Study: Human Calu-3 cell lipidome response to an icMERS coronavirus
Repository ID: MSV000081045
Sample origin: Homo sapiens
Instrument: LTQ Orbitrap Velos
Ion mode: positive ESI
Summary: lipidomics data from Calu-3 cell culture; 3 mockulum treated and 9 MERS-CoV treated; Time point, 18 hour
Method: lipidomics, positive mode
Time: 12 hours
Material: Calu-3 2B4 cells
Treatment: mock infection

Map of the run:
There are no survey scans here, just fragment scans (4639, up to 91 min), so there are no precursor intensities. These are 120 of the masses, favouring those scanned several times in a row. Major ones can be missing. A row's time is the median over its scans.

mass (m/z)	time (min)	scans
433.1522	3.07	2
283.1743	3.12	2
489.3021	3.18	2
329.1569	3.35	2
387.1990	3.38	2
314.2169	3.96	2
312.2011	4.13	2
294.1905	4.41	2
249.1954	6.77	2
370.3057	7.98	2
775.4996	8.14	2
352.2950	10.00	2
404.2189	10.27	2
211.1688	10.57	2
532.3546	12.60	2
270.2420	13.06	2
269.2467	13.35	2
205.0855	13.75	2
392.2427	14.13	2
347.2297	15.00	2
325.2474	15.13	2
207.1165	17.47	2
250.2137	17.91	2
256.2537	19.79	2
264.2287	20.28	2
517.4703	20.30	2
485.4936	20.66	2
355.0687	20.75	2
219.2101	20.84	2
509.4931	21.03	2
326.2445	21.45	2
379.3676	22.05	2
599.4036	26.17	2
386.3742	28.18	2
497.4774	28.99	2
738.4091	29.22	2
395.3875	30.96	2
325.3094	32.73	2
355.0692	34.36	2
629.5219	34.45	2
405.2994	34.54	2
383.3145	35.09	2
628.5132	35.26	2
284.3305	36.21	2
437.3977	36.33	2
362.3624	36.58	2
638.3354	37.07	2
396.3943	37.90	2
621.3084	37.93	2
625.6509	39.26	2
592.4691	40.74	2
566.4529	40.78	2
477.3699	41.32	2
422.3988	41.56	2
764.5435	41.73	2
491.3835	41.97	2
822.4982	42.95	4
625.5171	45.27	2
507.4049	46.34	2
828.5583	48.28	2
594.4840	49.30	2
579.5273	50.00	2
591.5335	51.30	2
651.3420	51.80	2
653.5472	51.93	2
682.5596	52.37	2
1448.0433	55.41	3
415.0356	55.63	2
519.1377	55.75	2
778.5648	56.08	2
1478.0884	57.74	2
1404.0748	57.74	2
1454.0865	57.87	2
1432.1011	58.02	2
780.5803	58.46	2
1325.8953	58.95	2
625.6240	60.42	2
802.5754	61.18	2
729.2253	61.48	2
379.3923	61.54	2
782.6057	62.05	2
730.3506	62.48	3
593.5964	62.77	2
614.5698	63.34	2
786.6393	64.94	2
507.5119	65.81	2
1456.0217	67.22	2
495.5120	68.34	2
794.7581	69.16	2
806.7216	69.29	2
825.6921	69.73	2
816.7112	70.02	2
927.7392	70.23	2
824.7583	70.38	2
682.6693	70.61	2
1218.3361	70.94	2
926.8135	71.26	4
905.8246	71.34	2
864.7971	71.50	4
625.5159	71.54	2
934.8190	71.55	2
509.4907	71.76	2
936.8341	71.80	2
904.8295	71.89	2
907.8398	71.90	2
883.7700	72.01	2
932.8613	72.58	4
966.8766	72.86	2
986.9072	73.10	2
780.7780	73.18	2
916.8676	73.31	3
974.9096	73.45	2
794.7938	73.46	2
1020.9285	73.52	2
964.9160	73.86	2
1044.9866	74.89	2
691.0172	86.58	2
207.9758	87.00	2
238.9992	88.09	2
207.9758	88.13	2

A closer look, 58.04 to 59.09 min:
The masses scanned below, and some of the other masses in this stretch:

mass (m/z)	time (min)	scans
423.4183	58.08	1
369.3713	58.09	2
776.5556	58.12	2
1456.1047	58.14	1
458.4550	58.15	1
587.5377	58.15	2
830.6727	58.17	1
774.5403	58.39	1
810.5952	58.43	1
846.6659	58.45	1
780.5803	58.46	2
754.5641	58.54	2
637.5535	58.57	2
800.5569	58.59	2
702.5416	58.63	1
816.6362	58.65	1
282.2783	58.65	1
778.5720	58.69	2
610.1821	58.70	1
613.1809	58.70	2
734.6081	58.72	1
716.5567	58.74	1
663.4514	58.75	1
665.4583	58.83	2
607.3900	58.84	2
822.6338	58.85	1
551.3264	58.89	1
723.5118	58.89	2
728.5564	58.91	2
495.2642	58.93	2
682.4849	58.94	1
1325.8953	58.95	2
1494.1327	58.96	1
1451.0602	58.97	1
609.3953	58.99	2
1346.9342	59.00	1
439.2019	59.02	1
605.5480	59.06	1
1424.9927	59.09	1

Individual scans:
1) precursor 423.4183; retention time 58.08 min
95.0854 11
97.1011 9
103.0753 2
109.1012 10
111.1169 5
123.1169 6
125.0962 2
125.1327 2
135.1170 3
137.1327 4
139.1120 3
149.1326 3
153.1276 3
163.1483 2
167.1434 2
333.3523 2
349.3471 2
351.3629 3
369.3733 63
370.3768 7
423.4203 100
Formula candidates: C28H55O2+, score 0.88. Top candidate: [M+H]+ of C28H54O2. Assuming C28H55O2+: assigned product ions: 369.3733 C24H49O2+, 351.3629 C24H47O+, 153.1276 C10H17O+, 149.1326 C11H17+, 139.1120 C9H15O+, 137.1327 C10H17+, 135.1170 C10H15+, 123.1169 C9H15+, 111.1169 C8H15+, 109.1012 C8H13+, 97.1011 C7H13+, 95.0854 C7H11+.

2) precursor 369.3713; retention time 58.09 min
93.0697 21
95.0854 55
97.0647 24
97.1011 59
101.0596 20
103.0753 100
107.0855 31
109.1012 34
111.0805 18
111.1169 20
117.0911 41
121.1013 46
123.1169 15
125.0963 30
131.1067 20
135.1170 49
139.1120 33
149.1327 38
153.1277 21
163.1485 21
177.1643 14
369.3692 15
Ion formula probably C24H49O2+.
Peak assignments: 93.0697 C7H9+; 95.0854 C7H11+; 97.0647 C6H9O+; 97.1011 C7H13+; 101.0596 C5H9O2+; 103.0753 C5H11O2+; 107.0855 C8H11+; 109.1012 C8H13+; 111.0805 C7H11O+; 111.1169 C8H15+; 117.0911 C6H13O2+; 121.1013 C9H13+; 123.1169 C9H15+; 125.0963 C8H13O+; 131.1067 C7H15O2+; 135.1170 C10H15+; 139.1120 C9H15O+; 149.1327 C11H17+; 153.1277 C10H17O+; 163.1485 C12H19+; 177.1643 C13H21+; 369.3692 C24H49O2+ (precursor)

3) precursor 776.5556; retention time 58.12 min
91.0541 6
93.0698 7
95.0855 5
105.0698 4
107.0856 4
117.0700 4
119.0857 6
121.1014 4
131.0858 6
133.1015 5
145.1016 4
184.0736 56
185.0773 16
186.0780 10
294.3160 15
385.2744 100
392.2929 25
Ion formula C45H79NO7P+; adduct and structure open.
Peak assignments: 91.0541 C7H7+; 93.0698 C7H9+; 95.0855 C7H11+; 105.0698 C8H9+; 107.0856 C8H11+; 117.0700 C9H9+; 119.0857 C9H11+; 131.0858 C10H11+; 133.1015 C10H13+; 145.1016 C11H13+; 184.0736 C5H15NO4P+; 294.3160 C20H40N+; 385.2744 C25H37O3+; 392.2929 C20H43NO4P+

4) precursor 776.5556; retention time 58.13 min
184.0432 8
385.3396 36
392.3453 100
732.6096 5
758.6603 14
Ion formula C45H79NO7P+; adduct and structure open. This scan alone may not settle the call.

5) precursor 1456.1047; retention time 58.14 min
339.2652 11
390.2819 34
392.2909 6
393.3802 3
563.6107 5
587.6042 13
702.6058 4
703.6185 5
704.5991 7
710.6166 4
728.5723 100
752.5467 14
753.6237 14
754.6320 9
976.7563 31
Ion formula probably C82H157N2O14P2+. Another ion of the same compound would help confirm this. Much of the strong signal is not assigned to this ion.

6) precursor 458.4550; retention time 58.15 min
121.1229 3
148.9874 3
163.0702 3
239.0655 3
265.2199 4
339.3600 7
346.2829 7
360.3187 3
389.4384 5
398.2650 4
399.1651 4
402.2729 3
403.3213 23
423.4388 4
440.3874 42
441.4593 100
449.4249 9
Ion formula probably C28H60NO3+. This scan alone may not settle the call. Much of the strong signal is not assigned to this ion.

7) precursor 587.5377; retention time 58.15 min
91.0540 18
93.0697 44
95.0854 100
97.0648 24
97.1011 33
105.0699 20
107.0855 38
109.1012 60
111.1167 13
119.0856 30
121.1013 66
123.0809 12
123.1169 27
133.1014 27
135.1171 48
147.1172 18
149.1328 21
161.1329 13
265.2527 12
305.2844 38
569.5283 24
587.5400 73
Ion formula probably C39H71O3+.
Peak assignments: 91.0540 C7H7+; 93.0697 C7H9+; 95.0854 C7H11+; 97.0648 C6H9O+; 97.1011 C7H13+; 105.0699 C8H9+; 107.0855 C8H11+; 109.1012 C8H13+; 111.1167 C8H15+; 119.0856 C9H11+; 121.1013 C9H13+; 123.0809 C8H11O+; 123.1169 C9H15+; 133.1014 C10H13+; 135.1171 C10H15+; 147.1172 C11H15+; 149.1328 C11H17+; 161.1329 C12H17+; 265.2527 C18H33O+; 305.2844 C21H37O+; 569.5283 C39H69O2+; 587.5400 C39H71O3+ (precursor)

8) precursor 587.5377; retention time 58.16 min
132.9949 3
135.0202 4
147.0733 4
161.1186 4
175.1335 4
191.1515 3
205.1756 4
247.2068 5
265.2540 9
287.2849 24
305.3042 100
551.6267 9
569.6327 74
Ion formula probably C39H71O3+. This scan alone may not settle the call. Much of the strong signal is not assigned to this ion.

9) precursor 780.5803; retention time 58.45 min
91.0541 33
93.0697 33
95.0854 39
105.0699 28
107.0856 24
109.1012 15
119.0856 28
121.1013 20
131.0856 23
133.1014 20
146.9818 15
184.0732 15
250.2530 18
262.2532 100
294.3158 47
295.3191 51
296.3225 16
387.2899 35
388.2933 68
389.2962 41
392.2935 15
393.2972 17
Ion formula probably C45H81NO7P+. The selected precursor is its M+2 isotope peak.

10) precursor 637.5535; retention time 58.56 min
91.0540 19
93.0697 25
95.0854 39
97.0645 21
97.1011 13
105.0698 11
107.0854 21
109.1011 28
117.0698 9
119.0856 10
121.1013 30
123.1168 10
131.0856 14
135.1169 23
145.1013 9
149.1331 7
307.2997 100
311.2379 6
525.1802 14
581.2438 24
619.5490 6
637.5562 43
Ion formula probably C43H73O3+.
Peak assignments: 91.0540 C7H7+; 93.0697 C7H9+; 95.0854 C7H11+; 97.0645 C6H9O+; 97.1011 C7H13+; 105.0698 C8H9+; 107.0854 C8H11+; 109.1011 C8H13+; 117.0698 C9H9+; 119.0856 C9H11+; 121.1013 C9H13+; 123.1168 C9H15+; 131.0856 C10H11+; 135.1169 C10H15+; 145.1013 C11H13+; 149.1331 C11H17+; 307.2997 C21H39O+; 311.2379 C22H31O+; 637.5562 C43H73O3+ (precursor)

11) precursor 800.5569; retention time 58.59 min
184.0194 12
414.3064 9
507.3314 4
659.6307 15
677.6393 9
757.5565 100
Ion formula probably C45H80NNaO7P+. This scan alone may not settle the call.

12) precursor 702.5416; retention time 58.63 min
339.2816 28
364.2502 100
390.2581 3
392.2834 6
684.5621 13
Ion formula C39H77NO7P+; adduct and structure open. This scan alone may not settle the call.

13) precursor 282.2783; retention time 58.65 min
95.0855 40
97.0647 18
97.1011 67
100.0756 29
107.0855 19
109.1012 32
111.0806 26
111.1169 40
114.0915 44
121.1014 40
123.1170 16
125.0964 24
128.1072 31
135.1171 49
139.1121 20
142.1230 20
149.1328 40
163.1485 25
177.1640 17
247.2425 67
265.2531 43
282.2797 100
[M+H]+ of FA 18:1 amide, C18H35NO; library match, given at the level the spectrum supports. Double-bond position and branching are not determined.
Peak assignments: 95.0855 C7H11+; 97.0647 C6H9O+; 97.1011 C7H13+; 100.0756 C5H10NO+; 107.0855 C8H11+; 109.1012 C8H13+; 111.0806 C7H11O+; 111.1169 C8H15+; 114.0915 C6H12NO+; 121.1014 C9H13+; 123.1170 C9H15+; 125.0964 C8H13O+; 128.1072 C7H14NO+; 135.1171 C10H15+; 139.1121 C9H15O+; 142.1230 C8H16NO+; 149.1328 C11H17+; 247.2425 C18H31+; 265.2531 C18H33O+; 282.2797 C18H36NO+ (precursor)

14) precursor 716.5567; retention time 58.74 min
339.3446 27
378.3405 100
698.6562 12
Ion formula C40H79NO7P+; adduct and structure open. Class: Glycerophospholipids. This scan alone may not settle the call.

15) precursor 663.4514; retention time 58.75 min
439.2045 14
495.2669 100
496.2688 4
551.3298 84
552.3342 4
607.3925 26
Likely Tris(2,4-di-tert-butylphenyl)phosphate, CC(C)(C)c1ccc(OP(=O)(Oc2ccc(C(C)(C)C)cc2C(C)(C)C)Oc2ccc(C(C)(C)C)cc2C(C)(C)C)c(C(C)(C)C)c1 (C42H63O4P, [M+H]+).
Peak assignments: 439.2045 C26H32O4P+; 495.2669 C30H40O4P+; 551.3298 C34H48O4P+; 607.3925 C38H56O4P+
Structure candidates for C42H63O4P [M+H]+, most likely first: Tris(2,4-di-tert-butylphenyl)phosphate, CC(C)(C)c1ccc(OP(=O)(Oc2ccc(C(C)(C)C)cc2C(C)(C)C)Oc2ccc(C(C)(C)C)cc2C(C)(C)C)c(C(C)(C)C)c1, p=0.82; not listed, p=0.18

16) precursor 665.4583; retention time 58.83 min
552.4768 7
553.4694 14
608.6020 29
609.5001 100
Ion formula probably C42H64O4P+. The selected precursor is its M+2 isotope peak.

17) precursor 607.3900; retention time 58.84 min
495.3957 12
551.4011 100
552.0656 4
C38H56O4P+; most likely C38H55O4P as [M+H]+. No structure assigned. This scan alone may not settle the call.
Structure candidates for C38H55O4P [M+H]+, most likely first: CC(C)(C)c1ccc(OP(=O)(Oc2ccc(C(C)(C)C)cc2C(C)(C)C)Oc2ccc(C(C)(C)C)cc2C(C)(C)C)cc1 (in silico), p=0.11; (2-tert-butylphenyl) bis(2,4-ditert-butylphenyl) phosphate, CC(C)(C)c1ccc(OP(=O)(Oc2ccccc2C(C)(C)C)Oc2ccc(C(C)(C)C)cc2C(C)(C)C)c(C(C)(C)C)c1, p=0.05; not listed, p=0.84

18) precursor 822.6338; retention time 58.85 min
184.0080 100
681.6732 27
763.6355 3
Ion formula probably C48H89NO7P+. This scan alone may not settle the call.

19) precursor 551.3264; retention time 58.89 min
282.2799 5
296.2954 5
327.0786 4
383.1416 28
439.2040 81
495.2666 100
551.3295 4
[M+H]+ of C34H47O4P; best candidate, uncertain: bis(2,4-ditert-butylphenyl) phenyl phosphate, CC(C)(C)c1ccc(OP(=O)(Oc2ccccc2)Oc2ccc(C(C)(C)C)cc2C(C)(C)C)c(C(C)(C)C)c1. Class: Organic phosphoric acids and derivatives.
Peak assignments: 383.1416 C22H24O4P+; 439.2040 C26H32O4P+; 495.2666 C30H40O4P+; 551.3295 C34H48O4P+ (precursor)
Structure candidates for C34H47O4P [M+H]+, most likely first: bis(2,4-ditert-butylphenyl) phenyl phosphate, CC(C)(C)c1ccc(OP(=O)(Oc2ccccc2)Oc2ccc(C(C)(C)C)cc2C(C)(C)C)c(C(C)(C)C)c1, p=0.55; not listed, p=0.45

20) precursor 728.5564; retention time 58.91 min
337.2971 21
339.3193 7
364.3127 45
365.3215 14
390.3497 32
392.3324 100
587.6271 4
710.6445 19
Ion formula probably C41H79NO7P+. This scan alone may not settle the call.
Peak assignments: 365.3215 C27H41+; 392.3324 C28H42N+

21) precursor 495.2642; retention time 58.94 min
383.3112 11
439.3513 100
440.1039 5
Ion formula C30H40O4P+; adduct and structure open. This scan alone may not settle the call. Much of the strong signal is not assigned to this ion.

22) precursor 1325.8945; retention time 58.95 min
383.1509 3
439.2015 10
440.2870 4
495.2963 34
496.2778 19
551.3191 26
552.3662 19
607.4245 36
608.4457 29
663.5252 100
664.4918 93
Ion formula probably C84H127O8P2+. Another ion of the same compound would help confirm this. Much of the strong signal is not assigned to this ion.

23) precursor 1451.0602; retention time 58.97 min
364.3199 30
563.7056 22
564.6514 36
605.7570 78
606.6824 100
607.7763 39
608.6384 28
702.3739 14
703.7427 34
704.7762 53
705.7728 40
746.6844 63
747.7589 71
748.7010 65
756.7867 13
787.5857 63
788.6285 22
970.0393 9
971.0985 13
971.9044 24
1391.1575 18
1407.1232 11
Ion formula probably C79H154NO17P2+. This scan alone may not settle the call. Much of the strong signal is not assigned to this ion.

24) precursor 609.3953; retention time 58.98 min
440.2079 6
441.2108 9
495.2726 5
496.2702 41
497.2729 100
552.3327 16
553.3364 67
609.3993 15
Ion formula probably C38H56O4P+. The selected precursor is its M+2 isotope peak.

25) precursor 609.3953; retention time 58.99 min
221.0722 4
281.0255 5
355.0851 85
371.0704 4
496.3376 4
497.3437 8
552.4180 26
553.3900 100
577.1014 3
Ion formula probably C38H56O4P+. The selected precursor is its M+2 isotope peak.

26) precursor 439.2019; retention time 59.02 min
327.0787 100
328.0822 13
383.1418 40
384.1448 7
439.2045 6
C26H32O4P+; most likely C26H31O4P as [M+H]+. No structure assigned.
Peak assignments: 327.0787 C18H16O4P+; 383.1418 C22H24O4P+; 439.2045 C26H32O4P+ (precursor)

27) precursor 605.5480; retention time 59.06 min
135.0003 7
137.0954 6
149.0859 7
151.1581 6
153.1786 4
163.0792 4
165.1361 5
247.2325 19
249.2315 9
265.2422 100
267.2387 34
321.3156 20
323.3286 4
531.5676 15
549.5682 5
Ion formula C39H73O4+; adduct and structure open. This scan alone may not settle the call.

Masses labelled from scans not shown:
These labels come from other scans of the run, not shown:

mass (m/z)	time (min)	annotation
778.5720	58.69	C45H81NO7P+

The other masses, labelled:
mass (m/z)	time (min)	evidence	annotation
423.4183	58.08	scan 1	unknown
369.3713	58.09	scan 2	tentatively C24H49O2+
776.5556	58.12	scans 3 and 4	C45H79NO7P+
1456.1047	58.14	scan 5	tentatively C82H157N2O14P2+ (the spectrum may be mixed)
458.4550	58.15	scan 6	tentatively C28H60NO3+ (the spectrum may be mixed)
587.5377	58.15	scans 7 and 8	tentatively C39H71O3+
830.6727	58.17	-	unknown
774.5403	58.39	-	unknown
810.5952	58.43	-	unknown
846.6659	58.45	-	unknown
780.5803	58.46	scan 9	perhaps an isotope peak of C45H81NO7P+
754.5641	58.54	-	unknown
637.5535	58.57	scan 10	tentatively C43H73O3+
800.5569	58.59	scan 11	tentatively C45H80NNaO7P+
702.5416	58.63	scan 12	probably C39H77NO7P+
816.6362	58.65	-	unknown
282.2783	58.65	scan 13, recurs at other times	putatively FA 18:1 amide, C18H35NO [M+H]+, usually a lab contaminant (perhaps background, or a peak's tail)
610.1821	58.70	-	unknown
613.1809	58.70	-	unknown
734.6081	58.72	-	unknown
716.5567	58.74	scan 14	probably C40H79NO7P+
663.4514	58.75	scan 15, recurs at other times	likely Tris(2,4-di-tert-butylphenyl)phosphate, C42H63O4P [M+H]+, usually a lab contaminant (perhaps background, or a peak's tail)
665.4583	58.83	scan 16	perhaps an isotope peak of C42H64O4P+
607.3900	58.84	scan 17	probably C38H55O4P [M+H]+
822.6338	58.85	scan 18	tentatively C48H89NO7P+
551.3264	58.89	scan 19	tentatively bis(2,4-ditert-butylphenyl) phenyl phosphate, C34H47O4P [M+H]+, usually a lab contaminant
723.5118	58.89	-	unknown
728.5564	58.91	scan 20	tentatively C41H79NO7P+
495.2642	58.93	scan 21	probably C30H40O4P+ (the spectrum may be mixed)
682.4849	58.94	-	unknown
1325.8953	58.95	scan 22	tentatively C84H127O8P2+ (the spectrum may be mixed)
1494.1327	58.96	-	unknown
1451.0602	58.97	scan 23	tentatively C79H154NO17P2+ (the spectrum may be mixed)
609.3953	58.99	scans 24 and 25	perhaps an isotope peak of C38H56O4P+
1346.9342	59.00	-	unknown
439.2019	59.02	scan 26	probably C26H31O4P [M+H]+
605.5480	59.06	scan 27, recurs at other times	probably C39H73O4+ (perhaps background, or a peak's tail)
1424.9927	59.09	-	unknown